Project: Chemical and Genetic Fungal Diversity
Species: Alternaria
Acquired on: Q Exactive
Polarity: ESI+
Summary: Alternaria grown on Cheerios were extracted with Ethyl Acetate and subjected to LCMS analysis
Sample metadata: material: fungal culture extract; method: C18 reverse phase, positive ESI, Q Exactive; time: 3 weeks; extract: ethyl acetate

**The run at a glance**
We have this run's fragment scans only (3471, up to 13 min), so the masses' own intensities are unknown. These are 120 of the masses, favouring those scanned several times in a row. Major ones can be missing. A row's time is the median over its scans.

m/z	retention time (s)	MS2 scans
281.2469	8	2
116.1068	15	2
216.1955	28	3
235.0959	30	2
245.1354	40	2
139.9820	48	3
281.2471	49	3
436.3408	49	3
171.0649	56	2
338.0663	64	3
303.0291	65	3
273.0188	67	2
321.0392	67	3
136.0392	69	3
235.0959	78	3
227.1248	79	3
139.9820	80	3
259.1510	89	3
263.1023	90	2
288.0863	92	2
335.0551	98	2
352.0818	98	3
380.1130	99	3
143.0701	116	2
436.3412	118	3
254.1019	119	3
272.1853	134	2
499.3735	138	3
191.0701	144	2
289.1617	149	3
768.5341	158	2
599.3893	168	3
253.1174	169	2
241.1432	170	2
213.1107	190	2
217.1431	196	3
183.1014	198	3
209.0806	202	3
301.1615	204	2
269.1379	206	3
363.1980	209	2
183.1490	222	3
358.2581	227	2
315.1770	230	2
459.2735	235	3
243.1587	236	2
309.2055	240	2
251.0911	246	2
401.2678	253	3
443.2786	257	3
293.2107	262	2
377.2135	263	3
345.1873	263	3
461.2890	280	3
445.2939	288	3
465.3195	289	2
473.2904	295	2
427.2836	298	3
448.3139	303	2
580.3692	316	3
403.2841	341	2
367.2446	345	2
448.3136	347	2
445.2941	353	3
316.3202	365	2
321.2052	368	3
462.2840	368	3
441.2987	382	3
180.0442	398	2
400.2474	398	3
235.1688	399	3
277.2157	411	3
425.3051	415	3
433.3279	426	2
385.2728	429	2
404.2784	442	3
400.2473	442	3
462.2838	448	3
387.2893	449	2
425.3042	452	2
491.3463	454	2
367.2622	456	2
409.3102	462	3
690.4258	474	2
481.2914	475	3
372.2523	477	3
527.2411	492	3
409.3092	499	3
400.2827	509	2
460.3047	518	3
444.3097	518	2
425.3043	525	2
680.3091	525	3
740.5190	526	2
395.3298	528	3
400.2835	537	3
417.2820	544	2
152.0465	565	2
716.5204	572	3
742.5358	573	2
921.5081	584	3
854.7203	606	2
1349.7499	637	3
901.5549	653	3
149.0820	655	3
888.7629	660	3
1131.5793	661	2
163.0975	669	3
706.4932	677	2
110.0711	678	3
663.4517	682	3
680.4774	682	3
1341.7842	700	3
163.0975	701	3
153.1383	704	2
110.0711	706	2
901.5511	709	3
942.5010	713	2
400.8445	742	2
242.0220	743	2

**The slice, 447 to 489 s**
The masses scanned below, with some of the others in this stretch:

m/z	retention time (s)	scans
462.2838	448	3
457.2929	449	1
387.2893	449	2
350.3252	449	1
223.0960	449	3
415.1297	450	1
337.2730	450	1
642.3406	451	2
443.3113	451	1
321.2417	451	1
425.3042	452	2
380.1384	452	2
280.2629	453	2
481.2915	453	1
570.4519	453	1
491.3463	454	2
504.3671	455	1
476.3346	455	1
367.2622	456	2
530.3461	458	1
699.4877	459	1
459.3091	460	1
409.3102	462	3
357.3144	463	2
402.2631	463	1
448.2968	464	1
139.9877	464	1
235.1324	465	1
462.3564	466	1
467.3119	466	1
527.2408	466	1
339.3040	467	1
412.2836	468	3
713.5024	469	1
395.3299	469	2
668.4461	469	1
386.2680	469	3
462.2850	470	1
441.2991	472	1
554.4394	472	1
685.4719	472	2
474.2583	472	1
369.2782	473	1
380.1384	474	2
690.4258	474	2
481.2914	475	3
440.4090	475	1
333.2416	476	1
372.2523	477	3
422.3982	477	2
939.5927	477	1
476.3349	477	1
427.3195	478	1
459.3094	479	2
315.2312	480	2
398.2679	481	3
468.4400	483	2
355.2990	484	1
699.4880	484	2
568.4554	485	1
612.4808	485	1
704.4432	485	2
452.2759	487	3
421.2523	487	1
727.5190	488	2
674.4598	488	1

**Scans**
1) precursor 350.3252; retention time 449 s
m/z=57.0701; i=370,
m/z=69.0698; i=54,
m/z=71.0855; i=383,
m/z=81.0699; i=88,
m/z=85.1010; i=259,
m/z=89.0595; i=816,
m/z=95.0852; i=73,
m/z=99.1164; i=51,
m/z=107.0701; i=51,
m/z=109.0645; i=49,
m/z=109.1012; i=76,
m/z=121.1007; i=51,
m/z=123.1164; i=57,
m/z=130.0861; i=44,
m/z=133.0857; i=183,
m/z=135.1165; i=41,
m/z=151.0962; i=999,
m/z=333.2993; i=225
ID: [M+NH4]+ of C19H40O4; a weak lead is 2-[2-(2-tridecoxyethoxy)ethoxy]ethanol, CCCCCCCCCCCCCOCCOCCOCCO or something close to it. Likely class: Organooxygen compounds.
Assigned peaks:
  57.0701 C4H9+
  69.0698 C5H9+
  71.0855 C5H11+
  81.0699 C6H9+
  85.1010 C6H13+
  95.0852 C7H11+
  99.1164 C7H15+
  107.0701 C4H11O3+
  109.0645 C7H9O+
  109.1012 C8H13+
  121.1007 C9H13+
  123.1164 C9H15+
  135.1165 C10H15+
  151.0962 C6H15O4+
  333.2993 C19H41O4+ (NH3 lost)

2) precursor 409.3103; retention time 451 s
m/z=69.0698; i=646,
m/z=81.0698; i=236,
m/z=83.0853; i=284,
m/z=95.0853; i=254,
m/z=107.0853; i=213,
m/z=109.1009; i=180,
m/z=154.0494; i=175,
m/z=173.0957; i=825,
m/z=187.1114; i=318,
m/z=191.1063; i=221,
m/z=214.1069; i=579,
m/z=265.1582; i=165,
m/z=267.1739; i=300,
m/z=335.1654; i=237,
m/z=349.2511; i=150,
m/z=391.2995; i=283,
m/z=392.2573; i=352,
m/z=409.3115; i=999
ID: Ion formula probably C28H41O2+. A better scan would help confirm this.
Assigned peaks:
  69.0698 C5H9+
  81.0698 C6H9+
  83.0853 C6H11+
  95.0853 C7H11+
  107.0853 C8H11+
  109.1009 C8H13+
  173.0957 C12H13O+
  187.1114 C13H15O+
  191.1063 C12H15O2+
  265.1582 C19H21O+
  267.1739 C19H23O+
  349.2511 C25H33O+ (C3H8O lost)
  391.2995 C28H39O+ (H2O lost)
  409.3115 C28H41O2+ (precursor)

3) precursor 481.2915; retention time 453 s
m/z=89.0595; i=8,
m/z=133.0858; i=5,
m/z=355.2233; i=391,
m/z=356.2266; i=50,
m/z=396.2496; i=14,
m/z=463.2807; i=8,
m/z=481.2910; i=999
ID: Likely formula C28H42O5 ([M+Na]+, ion C28H42NaO5+). Likely class: Prenol lipids.
Assigned peaks:
  355.2233 C21H32NaO3+
  481.2910 C28H42NaO5+ (precursor)

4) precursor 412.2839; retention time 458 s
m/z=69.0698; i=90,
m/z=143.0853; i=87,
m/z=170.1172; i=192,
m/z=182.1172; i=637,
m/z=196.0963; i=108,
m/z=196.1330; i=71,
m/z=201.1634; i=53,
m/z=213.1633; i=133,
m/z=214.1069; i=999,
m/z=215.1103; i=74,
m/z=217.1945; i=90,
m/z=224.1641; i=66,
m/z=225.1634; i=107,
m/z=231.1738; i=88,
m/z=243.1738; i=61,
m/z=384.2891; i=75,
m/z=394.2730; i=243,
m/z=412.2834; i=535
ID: Ion formula C26H38NO3+; adduct and structure open.
Assigned peaks:
  69.0698 C5H9+
  143.0853 C11H11+
  170.1172 C9H16NO2+
  182.1172 C10H16NO2+
  196.0963 C10H14NO3+
  196.1330 C11H18NO2+
  201.1634 C15H21+
  213.1633 C16H21+
  217.1945 C16H25+
  224.1641 C13H22NO2+
  225.1634 C17H21+
  231.1738 C16H23O+
  243.1738 C17H23O+
  384.2891 C25H38NO2+ (CO lost)
  394.2730 C26H36NO2+ (H2O lost)
  412.2834 C26H38NO3+ (precursor)

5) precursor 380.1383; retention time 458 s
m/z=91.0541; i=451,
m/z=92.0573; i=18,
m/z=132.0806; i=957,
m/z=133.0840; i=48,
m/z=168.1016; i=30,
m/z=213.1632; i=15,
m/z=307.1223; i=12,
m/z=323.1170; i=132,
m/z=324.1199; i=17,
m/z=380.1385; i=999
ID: [M+H]+ of C24H17N3O2, probably Benzomalvin B, CN1C(=O)c2ccccc2-n2c(nc3ccccc3c2=O)C1=Cc1ccccc1.
Assigned peaks:
  91.0541 C7H7+ benzyl/tropylium
  132.0806 C9H10N+
  323.1170 C22H15N2O+ (C2H3NO lost)
  380.1385 C24H18N3O2+ (precursor)
Ranked candidates for C24H17N3O2 [M+H]+:
  Benzomalvin B, CN1C(=O)c2ccccc2-n2c(nc3ccccc3c2=O)C1=Cc1ccccc1 73%
  something else 27%

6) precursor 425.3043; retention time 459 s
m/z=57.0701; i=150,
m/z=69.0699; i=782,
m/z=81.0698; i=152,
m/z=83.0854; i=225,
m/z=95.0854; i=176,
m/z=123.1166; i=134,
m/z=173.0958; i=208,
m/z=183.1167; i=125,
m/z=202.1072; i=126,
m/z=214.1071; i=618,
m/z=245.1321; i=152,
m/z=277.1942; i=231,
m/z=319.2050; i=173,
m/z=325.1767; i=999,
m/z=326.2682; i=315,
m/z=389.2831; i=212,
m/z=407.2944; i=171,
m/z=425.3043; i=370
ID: Ion formula probably C28H41O3+.
Assigned peaks:
  57.0701 C4H9+
  69.0699 C5H9+
  81.0698 C6H9+
  83.0854 C6H11+
  95.0854 C7H11+
  123.1166 C9H15+
  173.0958 C12H13O+
  183.1167 C14H15+
  277.1942 C21H25+
  389.2831 C28H37O+ (2 H2O lost)
  407.2944 C28H39O2+ (H2O lost)
  425.3043 C28H41O3+ (precursor)

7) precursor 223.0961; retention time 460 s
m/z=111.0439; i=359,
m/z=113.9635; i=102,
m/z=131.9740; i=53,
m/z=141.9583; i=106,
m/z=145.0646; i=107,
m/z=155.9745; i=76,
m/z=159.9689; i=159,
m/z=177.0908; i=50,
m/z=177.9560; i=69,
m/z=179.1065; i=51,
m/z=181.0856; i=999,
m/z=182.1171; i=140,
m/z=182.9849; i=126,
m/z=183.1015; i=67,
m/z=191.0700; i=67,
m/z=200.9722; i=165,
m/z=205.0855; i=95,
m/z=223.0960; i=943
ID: Likely formula C12H14O4 ([M+H]+, ion C12H15O4+).
Assigned peaks:
  111.0439 C6H7O2+
  145.0646 C10H9O+ (C2H6O3 lost)
  177.0908 C11H13O2+ (CH2O2 lost)
  179.1065 C11H15O2+ (CO2 lost)
  181.0856 C10H13O3+ (C2H2O lost)
  191.0700 C11H11O3+ (CH4O lost)
  205.0855 C12H13O3+ (H2O lost)
  223.0960 C12H15O4+ (precursor)

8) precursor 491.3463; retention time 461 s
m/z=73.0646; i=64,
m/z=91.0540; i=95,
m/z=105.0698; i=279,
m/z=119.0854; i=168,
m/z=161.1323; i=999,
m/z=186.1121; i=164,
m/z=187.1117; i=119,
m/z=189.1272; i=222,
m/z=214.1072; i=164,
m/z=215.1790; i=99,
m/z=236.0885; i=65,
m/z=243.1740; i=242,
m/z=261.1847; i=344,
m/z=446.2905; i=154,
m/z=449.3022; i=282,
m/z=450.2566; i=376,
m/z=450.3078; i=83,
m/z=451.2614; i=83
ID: Small ions: 161.1323 C12H17+, 119.0854 C9H11+, 105.0698 C8H9+, 91.0540 C7H7+, 73.0646 C4H9O+.

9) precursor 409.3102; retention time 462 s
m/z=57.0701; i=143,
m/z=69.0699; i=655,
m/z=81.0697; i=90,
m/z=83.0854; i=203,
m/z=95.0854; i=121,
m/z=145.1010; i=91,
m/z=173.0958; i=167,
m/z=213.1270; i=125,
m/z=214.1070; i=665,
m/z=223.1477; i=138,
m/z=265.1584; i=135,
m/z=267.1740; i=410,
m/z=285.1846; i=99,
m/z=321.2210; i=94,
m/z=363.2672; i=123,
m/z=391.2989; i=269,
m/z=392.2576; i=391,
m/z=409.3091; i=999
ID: Ion formula probably C28H41O2+.
Assigned peaks:
  57.0701 C4H9+
  69.0699 C5H9+
  81.0697 C6H9+
  83.0854 C6H11+
  95.0854 C7H11+
  145.1010 C11H13+
  173.0958 C12H13O+
  213.1270 C15H17O+
  223.1477 C17H19+
  265.1584 C19H21O+
  267.1740 C19H23O+
  285.1846 C19H25O2+
  321.2210 C23H29O+ (C5H12O lost)
  363.2672 C26H35O+ (C2H6O lost)
  391.2989 C28H39O+ (H2O lost)
  409.3091 C28H41O2+ (precursor)

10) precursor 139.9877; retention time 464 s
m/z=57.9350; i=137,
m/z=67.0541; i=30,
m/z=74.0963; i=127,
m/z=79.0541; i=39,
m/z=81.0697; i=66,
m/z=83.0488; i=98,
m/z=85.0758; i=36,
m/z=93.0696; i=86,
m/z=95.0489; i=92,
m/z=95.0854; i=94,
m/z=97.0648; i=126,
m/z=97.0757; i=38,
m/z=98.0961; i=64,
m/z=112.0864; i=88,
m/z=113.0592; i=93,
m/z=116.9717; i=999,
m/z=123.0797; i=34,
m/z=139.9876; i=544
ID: Unknown.

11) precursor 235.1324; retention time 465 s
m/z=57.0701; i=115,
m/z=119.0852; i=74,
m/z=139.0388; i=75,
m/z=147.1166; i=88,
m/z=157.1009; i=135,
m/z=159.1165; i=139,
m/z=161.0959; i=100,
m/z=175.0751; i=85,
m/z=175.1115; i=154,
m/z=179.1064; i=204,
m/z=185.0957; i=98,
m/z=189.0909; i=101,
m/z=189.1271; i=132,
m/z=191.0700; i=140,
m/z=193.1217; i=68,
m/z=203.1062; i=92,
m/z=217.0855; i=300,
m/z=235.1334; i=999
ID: Likely formula C14H18O3 ([M+H]+, ion C14H19O3+).
Assigned peaks:
  57.0701 C4H9+
  119.0852 C9H11+
  139.0388 C7H7O3+ (C7H12 lost)
  147.1166 C11H15+ (C3H4O3 lost)
  157.1009 C12H13+ (C2H6O3 lost)
  159.1165 C12H15+ (C2H4O3 lost)
  161.0959 C11H13O+ (C3H6O2 lost)
  175.0751 C11H11O2+ (C3H8O lost)
  175.1115 C12H15O+ (C2H4O2 lost)
  179.1064 C11H15O2+ (C3H4O lost)
  185.0957 C13H13O+
  189.0909 C12H13O2+ (C2H6O lost)
  189.1271 C13H17O+ (CH2O2 lost)
  191.0700 C11H11O3+ (C3H8 lost)
  193.1217 C12H17O2+ (C2H2O lost)
  203.1062 C13H15O2+ (CH4O lost)
  235.1334 C14H19O3+ (precursor)
Ranked candidates for C14H18O3 [M+H]+:
  Phomenin B, CC=C(C)C=C(C)c1cc(OC)c(C)c(=O)o1 14%
  CC=C(C)C=C(C)c1oc(=O)cc(OC)c1C 14%
  CCC=C(C)C=Cc1cc(OC)c(C)c(=O)o1 4%
  something else 68%

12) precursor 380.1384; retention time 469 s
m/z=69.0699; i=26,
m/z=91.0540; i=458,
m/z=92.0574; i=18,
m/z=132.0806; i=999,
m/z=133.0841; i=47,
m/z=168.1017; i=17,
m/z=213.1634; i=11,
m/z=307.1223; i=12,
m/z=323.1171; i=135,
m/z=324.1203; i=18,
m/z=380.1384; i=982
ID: [M+H]+ of C24H17N3O2, probably Benzomalvin B, CN1C(=O)c2ccccc2-n2c(nc3ccccc3c2=O)C1=Cc1ccccc1.
Assigned peaks:
  91.0540 C7H7+ benzyl/tropylium
  132.0806 C9H10N+
  323.1171 C22H15N2O+ (C2H3NO lost)
  380.1384 C24H18N3O2+ (precursor)
Ranked candidates for C24H17N3O2 [M+H]+:
  Benzomalvin B, CN1C(=O)c2ccccc2-n2c(nc3ccccc3c2=O)C1=Cc1ccccc1 73%
  something else 27%

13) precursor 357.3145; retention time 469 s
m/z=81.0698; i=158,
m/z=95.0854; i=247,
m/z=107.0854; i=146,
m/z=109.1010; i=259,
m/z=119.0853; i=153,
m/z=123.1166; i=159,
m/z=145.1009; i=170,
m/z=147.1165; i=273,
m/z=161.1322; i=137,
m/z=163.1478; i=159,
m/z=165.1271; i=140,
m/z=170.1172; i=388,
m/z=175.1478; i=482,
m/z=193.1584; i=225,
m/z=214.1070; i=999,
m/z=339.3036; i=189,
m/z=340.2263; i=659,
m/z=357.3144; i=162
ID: Likely formula C25H40O ([M+H]+, ion C25H41O+).
Assigned peaks:
  81.0698 C6H9+
  95.0854 C7H11+
  107.0854 C8H11+
  109.1010 C8H13+
  119.0853 C9H11+
  123.1166 C9H15+
  145.1009 C11H13+
  147.1165 C11H15+
  161.1322 C12H17+
  163.1478 C12H19+
  165.1271 C11H17O+
  175.1478 C13H19+
  193.1584 C13H21O+
  339.3036 C25H39+ (H2O lost)
  357.3144 C25H41O+ (precursor)

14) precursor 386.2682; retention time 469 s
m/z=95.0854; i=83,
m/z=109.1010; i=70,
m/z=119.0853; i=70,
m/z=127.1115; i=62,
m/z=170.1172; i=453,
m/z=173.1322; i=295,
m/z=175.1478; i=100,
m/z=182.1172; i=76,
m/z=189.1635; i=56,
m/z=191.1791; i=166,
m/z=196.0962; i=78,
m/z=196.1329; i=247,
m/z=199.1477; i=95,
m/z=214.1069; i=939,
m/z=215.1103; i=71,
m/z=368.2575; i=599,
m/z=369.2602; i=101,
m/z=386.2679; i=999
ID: Likely formula C24H35NO3 ([M+H]+, ion C24H36NO3+).
Assigned peaks:
  95.0854 C7H11+
  109.1010 C8H13+
  119.0853 C9H11+
  127.1115 C8H15O+
  170.1172 C9H16NO2+
  173.1322 C13H17+
  175.1478 C13H19+
  182.1172 C10H16NO2+
  189.1635 C14H21+
  191.1791 C14H23+
  196.0962 C10H14NO3+
  196.1329 C11H18NO2+
  199.1477 C15H19+
  368.2575 C24H34NO2+ (H2O lost)
  386.2679 C24H36NO3+ (precursor)

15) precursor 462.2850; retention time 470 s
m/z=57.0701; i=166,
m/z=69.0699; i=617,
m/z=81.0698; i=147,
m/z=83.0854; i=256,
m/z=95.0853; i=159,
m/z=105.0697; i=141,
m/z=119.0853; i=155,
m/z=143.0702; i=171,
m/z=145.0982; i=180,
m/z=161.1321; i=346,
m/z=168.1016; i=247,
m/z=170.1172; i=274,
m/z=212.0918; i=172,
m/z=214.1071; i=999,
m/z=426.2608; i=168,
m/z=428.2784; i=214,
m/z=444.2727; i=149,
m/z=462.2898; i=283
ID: Likely formula C26H39NO6 ([M+H]+, ion C26H40NO6+).
Assigned peaks:
  57.0701 C4H9+
  69.0699 C5H9+
  81.0698 C6H9+
  83.0854 C6H11+
  95.0853 C7H11+
  105.0697 C8H9+
  119.0853 C9H11+
  143.0702 C7H11O3+
  161.1321 C12H17+
  168.1016 C9H14NO2+
  170.1172 C9H16NO2+
  212.0918 C10H14NO4+
  214.1071 C10H16NO4+
  444.2727 C26H38NO5+ (H2O lost)

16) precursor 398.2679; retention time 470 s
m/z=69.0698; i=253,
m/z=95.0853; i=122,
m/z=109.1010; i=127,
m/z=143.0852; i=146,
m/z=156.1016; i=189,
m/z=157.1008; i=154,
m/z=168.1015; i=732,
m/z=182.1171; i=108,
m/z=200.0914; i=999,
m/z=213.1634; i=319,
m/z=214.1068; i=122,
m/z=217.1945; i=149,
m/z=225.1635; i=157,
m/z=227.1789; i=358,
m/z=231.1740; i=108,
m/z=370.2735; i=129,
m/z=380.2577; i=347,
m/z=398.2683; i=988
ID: Ion formula probably C25H36NO3+.
Assigned peaks:
  69.0698 C5H9+
  95.0853 C7H11+
  109.1010 C8H13+
  143.0852 C11H11+
  156.1016 C8H14NO2+
  157.1008 C12H13+
  168.1015 C9H14NO2+
  182.1171 C10H16NO2+
  213.1634 C16H21+
  217.1945 C16H25+
  225.1635 C17H21+
  227.1789 C17H23+
  231.1740 C16H23O+
  370.2735 C24H36NO2+ (CO lost)
  380.2577 C25H34NO2+ (H2O lost)
  398.2683 C25H36NO3+ (precursor)
Ranked candidates:
  CC1CC(C)C2C(C=CC(C3(C)OC3C)C2C(=O)C2=C(O)C(C(C)C)N(C)C2=O)C1 as [M+H-H2O]+ 14%
  CC=C(C)C1C(C)=CC2C=CCC(C)C2C1C(O)=C1C(=O)C(C(C)C)N(C)C1=O as [M+H]+ (in silico) 4%
  something else 82%

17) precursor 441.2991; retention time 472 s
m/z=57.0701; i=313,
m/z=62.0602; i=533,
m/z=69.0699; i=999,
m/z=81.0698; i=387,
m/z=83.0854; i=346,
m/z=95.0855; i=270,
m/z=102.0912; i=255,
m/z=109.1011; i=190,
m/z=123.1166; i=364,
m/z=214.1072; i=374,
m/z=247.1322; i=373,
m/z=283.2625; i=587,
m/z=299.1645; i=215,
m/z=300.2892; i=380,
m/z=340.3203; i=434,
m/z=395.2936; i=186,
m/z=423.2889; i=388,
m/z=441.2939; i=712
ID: Losses from the precursor: H2O to 423.2889, CH2O2 to 395.2936. Small ions: 123.1166 C9H15+, 109.1011 C8H13+, 102.0912 C5H12NO+, 95.0855 C7H11+, 83.0854 C6H11+, 81.0698 C6H9+, 69.0699 C5H9+, 62.0602 C2H8NO+, 57.0701 C4H9+.

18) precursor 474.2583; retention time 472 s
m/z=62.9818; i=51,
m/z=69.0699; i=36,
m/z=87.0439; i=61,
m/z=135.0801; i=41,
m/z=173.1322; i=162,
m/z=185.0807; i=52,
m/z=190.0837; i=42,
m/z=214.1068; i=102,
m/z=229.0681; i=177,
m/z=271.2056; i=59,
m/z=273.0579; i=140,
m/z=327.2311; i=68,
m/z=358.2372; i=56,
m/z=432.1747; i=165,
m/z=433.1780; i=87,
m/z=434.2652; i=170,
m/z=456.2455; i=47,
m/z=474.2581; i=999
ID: Ion formula probably C21H42NNaO7P+. The call may need more than this one scan.
Assigned peaks:
  69.0699 C5H9+
  87.0439 C4H7O2+
  135.0801 C9H11O+
  173.1322 C13H17+
  185.0807 C9H13O4+
  214.1068 C10H16NO4+
  271.2056 C19H27O+
  434.2652 C21H41NO6P+ (HNaO lost)
  474.2581 C21H42NNaO7P+ (precursor)

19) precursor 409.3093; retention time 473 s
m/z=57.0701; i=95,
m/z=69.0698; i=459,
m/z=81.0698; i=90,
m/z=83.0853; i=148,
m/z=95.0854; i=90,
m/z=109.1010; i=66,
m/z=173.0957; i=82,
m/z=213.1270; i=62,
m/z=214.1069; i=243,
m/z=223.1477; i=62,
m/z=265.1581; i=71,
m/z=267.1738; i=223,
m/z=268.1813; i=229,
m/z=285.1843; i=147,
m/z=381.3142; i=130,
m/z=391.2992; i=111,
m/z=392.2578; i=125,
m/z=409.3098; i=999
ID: Ion formula probably C28H41O2+.
Assigned peaks:
  57.0701 C4H9+
  69.0698 C5H9+
  81.0698 C6H9+
  83.0853 C6H11+
  95.0854 C7H11+
  109.1010 C8H13+
  173.0957 C12H13O+
  213.1270 C15H17O+
  223.1477 C17H19+
  265.1581 C19H21O+
  267.1738 C19H23O+
  268.1813 C19H24O+•
  285.1843 C19H25O2+
  381.3142 C27H41O+ (CO lost)
  391.2992 C28H39O+ (H2O lost)
  409.3098 C28H41O2+ (precursor)

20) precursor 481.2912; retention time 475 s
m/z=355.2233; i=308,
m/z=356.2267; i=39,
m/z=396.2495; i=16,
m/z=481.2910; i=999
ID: Likely formula C28H42O5 ([M+Na]+, ion C28H42NaO5+).
Assigned peaks:
  355.2233 C21H32NaO3+
  481.2910 C28H42NaO5+ (precursor)

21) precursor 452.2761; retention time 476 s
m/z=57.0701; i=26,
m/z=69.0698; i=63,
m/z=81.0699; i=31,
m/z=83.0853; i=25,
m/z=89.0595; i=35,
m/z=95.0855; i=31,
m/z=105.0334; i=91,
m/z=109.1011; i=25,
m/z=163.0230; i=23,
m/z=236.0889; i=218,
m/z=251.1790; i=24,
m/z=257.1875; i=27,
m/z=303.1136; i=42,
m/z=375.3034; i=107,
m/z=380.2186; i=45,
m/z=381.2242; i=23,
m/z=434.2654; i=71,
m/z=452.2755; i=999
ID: Likely formula C26H39NO4 ([M+Na]+, ion C26H39NNaO4+). A better scan would help confirm this.
Assigned peaks:
  57.0701 C4H9+
  69.0698 C5H9+
  81.0699 C6H9+
  83.0853 C6H11+
  95.0855 C7H11+
  105.0334 C7H5O+
  109.1011 C8H13+
  163.0230 C6H6NNaO3+•
  236.0889 C10H15NNaO4+
  251.1790 C19H23+
  257.1875 C16H26NaO+
  380.2186 C22H31NNaO3+ (C4H8O lost)
  434.2654 C26H37NNaO3+ (H2O lost)
  452.2755 C26H39NNaO4+ (precursor)

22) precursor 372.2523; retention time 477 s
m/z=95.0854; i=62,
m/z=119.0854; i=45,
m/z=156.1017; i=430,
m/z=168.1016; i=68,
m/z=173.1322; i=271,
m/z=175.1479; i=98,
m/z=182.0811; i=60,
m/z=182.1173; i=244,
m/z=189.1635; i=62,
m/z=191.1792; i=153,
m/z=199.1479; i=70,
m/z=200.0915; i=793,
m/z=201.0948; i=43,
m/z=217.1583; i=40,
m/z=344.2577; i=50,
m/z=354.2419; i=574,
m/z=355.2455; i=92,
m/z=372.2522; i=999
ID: Likely formula C23H33NO3 ([M+H]+, ion C23H34NO3+). A better scan would help confirm this.
Assigned peaks:
  95.0854 C7H11+
  119.0854 C9H11+
  156.1017 C8H14NO2+
  168.1016 C9H14NO2+
  173.1322 C13H17+
  175.1479 C13H19+
  182.0811 C9H12NO3+
  182.1173 C10H16NO2+
  189.1635 C14H21+
  191.1792 C14H23+
  199.1479 C15H19+
  217.1583 C15H21O+
  344.2577 C22H34NO2+ (CO lost)
  354.2419 C23H32NO2+ (H2O lost)
  372.2522 C23H34NO3+ (precursor)

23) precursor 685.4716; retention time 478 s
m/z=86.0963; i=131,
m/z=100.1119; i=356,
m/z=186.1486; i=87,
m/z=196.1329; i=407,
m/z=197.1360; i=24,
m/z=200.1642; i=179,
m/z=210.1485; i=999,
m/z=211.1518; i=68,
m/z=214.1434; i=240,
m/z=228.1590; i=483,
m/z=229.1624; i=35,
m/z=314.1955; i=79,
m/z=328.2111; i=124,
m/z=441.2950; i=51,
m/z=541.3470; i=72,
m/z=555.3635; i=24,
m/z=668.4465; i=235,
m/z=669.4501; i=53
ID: Likely formula C35H61N3O9 ([M+NH4]+, ion C35H65N4O9+). Likely class: Peptidomimetics.
Assigned peaks:
  86.0963 C5H12N+
  100.1119 C6H14N+
  186.1486 C10H20NO2+
  196.1329 C11H18NO2+
  200.1642 C11H22NO2+
  210.1485 C12H20NO2+
  214.1434 C11H20NO3+
  228.1590 C12H22NO3+
  314.1955 C16H28NO5+
  328.2111 C17H30NO5+
  441.2950 C23H41N2O6+
  541.3470 C28H49N2O8+
  668.4465 C35H62N3O9+ (NH3 lost)
Ranked candidates for C35H61N3O9 [M+NH4]+:
  Enniatin A1, CCC(C)C1C(=O)OC(C(C)C)C(=O)N(C)C(C(C)CC)C(=O)OC(C(C)C)C(=O)N(C)C(C(C)C)C(=O)OC(C(C)C)C(=O)N1C 10%
  CCC(C)C1C(=O)OC(C(C)C)C(=O)N(C)C(CC(C)C)C(=O)OC(C(C)C)C(=O)N(C)C(C(C)C)C(=O)OC(C(C)C)C(=O)N1C 3%
  something else 87%

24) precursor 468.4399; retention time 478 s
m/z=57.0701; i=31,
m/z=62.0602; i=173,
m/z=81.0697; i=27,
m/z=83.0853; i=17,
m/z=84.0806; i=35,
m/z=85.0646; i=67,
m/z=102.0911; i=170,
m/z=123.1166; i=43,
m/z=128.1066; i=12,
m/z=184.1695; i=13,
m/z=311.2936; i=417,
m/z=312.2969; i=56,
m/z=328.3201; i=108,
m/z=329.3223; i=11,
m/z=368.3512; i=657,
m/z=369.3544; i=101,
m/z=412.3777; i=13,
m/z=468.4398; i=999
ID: Likely CCCCCCCCCCCCCCCCCC(=O)OCCN1C(C)(C)CC(O)CC1(C)C or a close isomer (C29H57NO3, [M+H]+).
Assigned peaks:
  57.0701 C4H9+
  62.0602 C2H8NO+
  81.0697 C6H9+
  84.0806 C5H10N+
  85.0646 C5H9O+
  102.0911 C5H12NO+
  123.1166 C9H15+
  311.2936 C20H39O2+
  328.3201 C20H42NO2+
  368.3512 C23H46NO2+
  468.4398 C29H58NO3+ (precursor)

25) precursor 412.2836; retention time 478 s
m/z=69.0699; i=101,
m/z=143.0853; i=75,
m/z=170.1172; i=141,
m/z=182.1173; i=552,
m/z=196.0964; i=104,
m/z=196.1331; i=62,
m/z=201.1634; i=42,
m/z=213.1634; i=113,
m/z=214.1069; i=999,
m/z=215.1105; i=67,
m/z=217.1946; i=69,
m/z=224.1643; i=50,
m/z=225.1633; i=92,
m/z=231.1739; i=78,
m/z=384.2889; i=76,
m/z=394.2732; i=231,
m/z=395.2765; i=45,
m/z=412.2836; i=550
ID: Ion formula C26H38NO3+; adduct and structure open. Likely class: Prenol lipids.
Assigned peaks:
  69.0699 C5H9+
  143.0853 C11H11+
  170.1172 C9H16NO2+
  182.1173 C10H16NO2+
  196.0964 C10H14NO3+
  196.1331 C11H18NO2+
  201.1634 C15H21+
  213.1634 C16H21+
  217.1946 C16H25+
  224.1643 C13H22NO2+
  225.1633 C17H21+
  231.1739 C16H23O+
  384.2889 C25H38NO2+ (CO lost)
  394.2732 C26H36NO2+ (H2O lost)
  412.2836 C26H38NO3+ (precursor)

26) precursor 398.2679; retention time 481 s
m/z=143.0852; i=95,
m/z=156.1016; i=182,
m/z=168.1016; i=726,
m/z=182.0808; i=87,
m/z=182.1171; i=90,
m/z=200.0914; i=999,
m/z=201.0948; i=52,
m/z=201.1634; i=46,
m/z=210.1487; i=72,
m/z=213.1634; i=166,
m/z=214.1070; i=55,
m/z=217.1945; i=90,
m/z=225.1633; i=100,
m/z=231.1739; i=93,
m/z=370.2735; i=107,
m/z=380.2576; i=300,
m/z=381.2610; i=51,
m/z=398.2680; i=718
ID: Ion formula probably C25H36NO3+.
Assigned peaks:
  143.0852 C11H11+
  156.1016 C8H14NO2+
  168.1016 C9H14NO2+
  182.0808 C9H12NO3+
  182.1171 C10H16NO2+
  201.1634 C15H21+
  210.1487 C12H20NO2+
  213.1634 C16H21+
  217.1945 C16H25+
  225.1633 C17H21+
  231.1739 C16H23O+
  370.2735 C24H36NO2+ (CO lost)
  380.2576 C25H34NO2+ (H2O lost)
  398.2680 C25H36NO3+ (precursor)
Ranked candidates:
  CC1CC(C)C2C(C=CC(C3(C)OC3C)C2C(=O)C2=C(O)C(C(C)C)N(C)C2=O)C1 as [M+H-H2O]+ 14%
  CC=C(C)C1C(C)=CC2C=CCC(C)C2C1C(O)=C1C(=O)C(C(C)C)N(C)C1=O as [M+H]+ (in silico) 4%
  something else 82%

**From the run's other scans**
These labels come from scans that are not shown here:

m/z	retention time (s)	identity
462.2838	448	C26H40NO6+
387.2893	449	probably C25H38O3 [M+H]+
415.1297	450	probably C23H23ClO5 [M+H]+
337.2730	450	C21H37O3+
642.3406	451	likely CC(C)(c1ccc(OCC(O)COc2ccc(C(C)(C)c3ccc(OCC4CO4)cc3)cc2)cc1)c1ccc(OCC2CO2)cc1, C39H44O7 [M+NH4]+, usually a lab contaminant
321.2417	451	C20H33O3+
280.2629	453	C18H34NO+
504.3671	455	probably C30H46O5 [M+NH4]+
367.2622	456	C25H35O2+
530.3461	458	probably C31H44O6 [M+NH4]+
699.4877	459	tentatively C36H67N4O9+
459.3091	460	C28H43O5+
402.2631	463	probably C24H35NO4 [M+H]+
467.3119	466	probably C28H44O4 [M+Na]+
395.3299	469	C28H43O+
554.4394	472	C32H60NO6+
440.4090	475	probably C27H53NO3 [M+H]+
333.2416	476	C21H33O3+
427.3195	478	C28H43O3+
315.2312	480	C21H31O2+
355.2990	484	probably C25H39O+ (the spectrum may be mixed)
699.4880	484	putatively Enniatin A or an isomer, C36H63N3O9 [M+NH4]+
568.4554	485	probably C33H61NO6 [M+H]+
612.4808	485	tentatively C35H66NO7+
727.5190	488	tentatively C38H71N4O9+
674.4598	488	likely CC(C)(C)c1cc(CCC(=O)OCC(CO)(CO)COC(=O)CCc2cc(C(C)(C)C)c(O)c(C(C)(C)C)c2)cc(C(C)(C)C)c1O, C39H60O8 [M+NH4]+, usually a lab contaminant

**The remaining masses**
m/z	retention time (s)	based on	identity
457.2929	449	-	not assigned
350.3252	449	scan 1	tentatively 2-[2-(2-tridecoxyethoxy)ethoxy]ethanol or an isomer, C19H40O4 [M+NH4]+, usually a lab contaminant
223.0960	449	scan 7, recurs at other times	probably C12H14O4 [M+H]+ (perhaps background, or a peak's tail)
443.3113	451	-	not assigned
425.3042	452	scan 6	tentatively C28H41O3+
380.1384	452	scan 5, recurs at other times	likely Benzomalvin B, C24H17N3O2 [M+H]+ (perhaps background, or a peak's tail)
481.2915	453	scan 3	probably C28H42O5 [M+Na]+
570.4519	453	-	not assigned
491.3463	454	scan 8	not assigned
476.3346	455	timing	probably [M+NH4]+ of the molecule that gives 481.2915 (C28H42O5)
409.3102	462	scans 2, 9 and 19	tentatively C28H41O2+
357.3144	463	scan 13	probably C25H40O [M+H]+
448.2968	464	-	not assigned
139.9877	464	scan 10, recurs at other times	not assigned (perhaps background, or a peak's tail)
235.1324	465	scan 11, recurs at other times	probably C14H18O3 [M+H]+ (perhaps background, or a peak's tail)
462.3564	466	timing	probably [M+NH4]+ of the molecule that gives 467.3119 (C28H44O4)
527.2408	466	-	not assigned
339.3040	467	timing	probably [M+H-H2O]+ of the molecule that gives 357.3144 (C25H40O)
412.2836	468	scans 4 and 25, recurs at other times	C26H38NO3+ (perhaps background, or a peak's tail)
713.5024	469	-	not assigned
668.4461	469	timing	probably [M+H]+ of the molecule that gives 685.4719 (C35H61N3O9)
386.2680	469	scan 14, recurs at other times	probably C24H35NO3 [M+H]+ (perhaps background, or a peak's tail)
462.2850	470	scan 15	probably C26H39NO6 [M+H]+
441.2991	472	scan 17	not assigned
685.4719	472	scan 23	probably C35H61N3O9 [M+NH4]+
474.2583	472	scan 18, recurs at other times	tentatively C21H42NNaO7P+ (perhaps background, or a peak's tail)
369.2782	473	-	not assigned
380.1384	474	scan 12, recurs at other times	likely Benzomalvin B, C24H17N3O2 [M+H]+ (perhaps background, or a peak's tail)
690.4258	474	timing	probably [M+Na]+ of the molecule that gives 685.4719 (C35H61N3O9)
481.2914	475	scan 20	probably C28H42O5 [M+Na]+
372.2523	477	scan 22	probably C23H33NO3 [M+H]+
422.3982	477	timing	probably [M+H-H2O]+ of the molecule that gives 440.4090 (C27H53NO3)
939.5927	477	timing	probably [2M+Na]+ of the molecule that gives 481.2914 (C28H42O5)
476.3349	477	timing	probably [M+NH4]+ of the molecule that gives 481.2914 (C28H42O5)
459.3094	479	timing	probably [M+H]+ of the molecule that gives 481.2914 (C28H42O5)
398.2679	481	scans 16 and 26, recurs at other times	tentatively C25H36NO3+ (perhaps background, or a peak's tail)
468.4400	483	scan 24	likely CCCCCCCCCCCCCCCCCC(=O)OCCN1C(C)(C)CC(O)CC1(C)C or an isomer, C29H57NO3 [M+H]+, usually a lab contaminant
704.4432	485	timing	probably [M+Na]+ of the molecule that gives 699.4880 (putatively Enniatin A or an isomer)
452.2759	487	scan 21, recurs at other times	probably C26H39NO4 [M+Na]+ (perhaps background, or a peak's tail)
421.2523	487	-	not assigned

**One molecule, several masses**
- At 453 s, 2 masses probably come from one molecule, C28H42O5: 481.2915 [M+Na]+ and 476.3346 [M+NH4]+.
- At 463 s, 2 masses probably come from one molecule, C25H40O: 357.3144 [M+H]+ and 339.3040 [M+H-H2O]+.
- At 466 s, 2 masses probably come from one molecule, C28H44O4: 467.3119 [M+Na]+ and 462.3564 [M+NH4]+.
- At 472 s, 3 masses probably come from one molecule, C35H61N3O9: 685.4719 [M+NH4]+, 668.4461 [M+H]+ and 690.4258 [M+Na]+.
- At 475 s, 4 masses probably come from one molecule, C28H42O5: 481.2914 [M+Na]+, 459.3094 [M+H]+, 476.3349 [M+NH4]+ and 939.5927 [2M+Na]+.
- At 475 s, 2 masses probably come from one molecule, C27H53NO3: 440.4090 [M+H]+ and 422.3982 [M+H-H2O]+.
- At 484 s, 2 masses probably come from one molecule, putatively Enniatin A or an isomer (C36H63N3O9): 699.4880 [M+NH4]+ and 704.4432 [M+Na]+.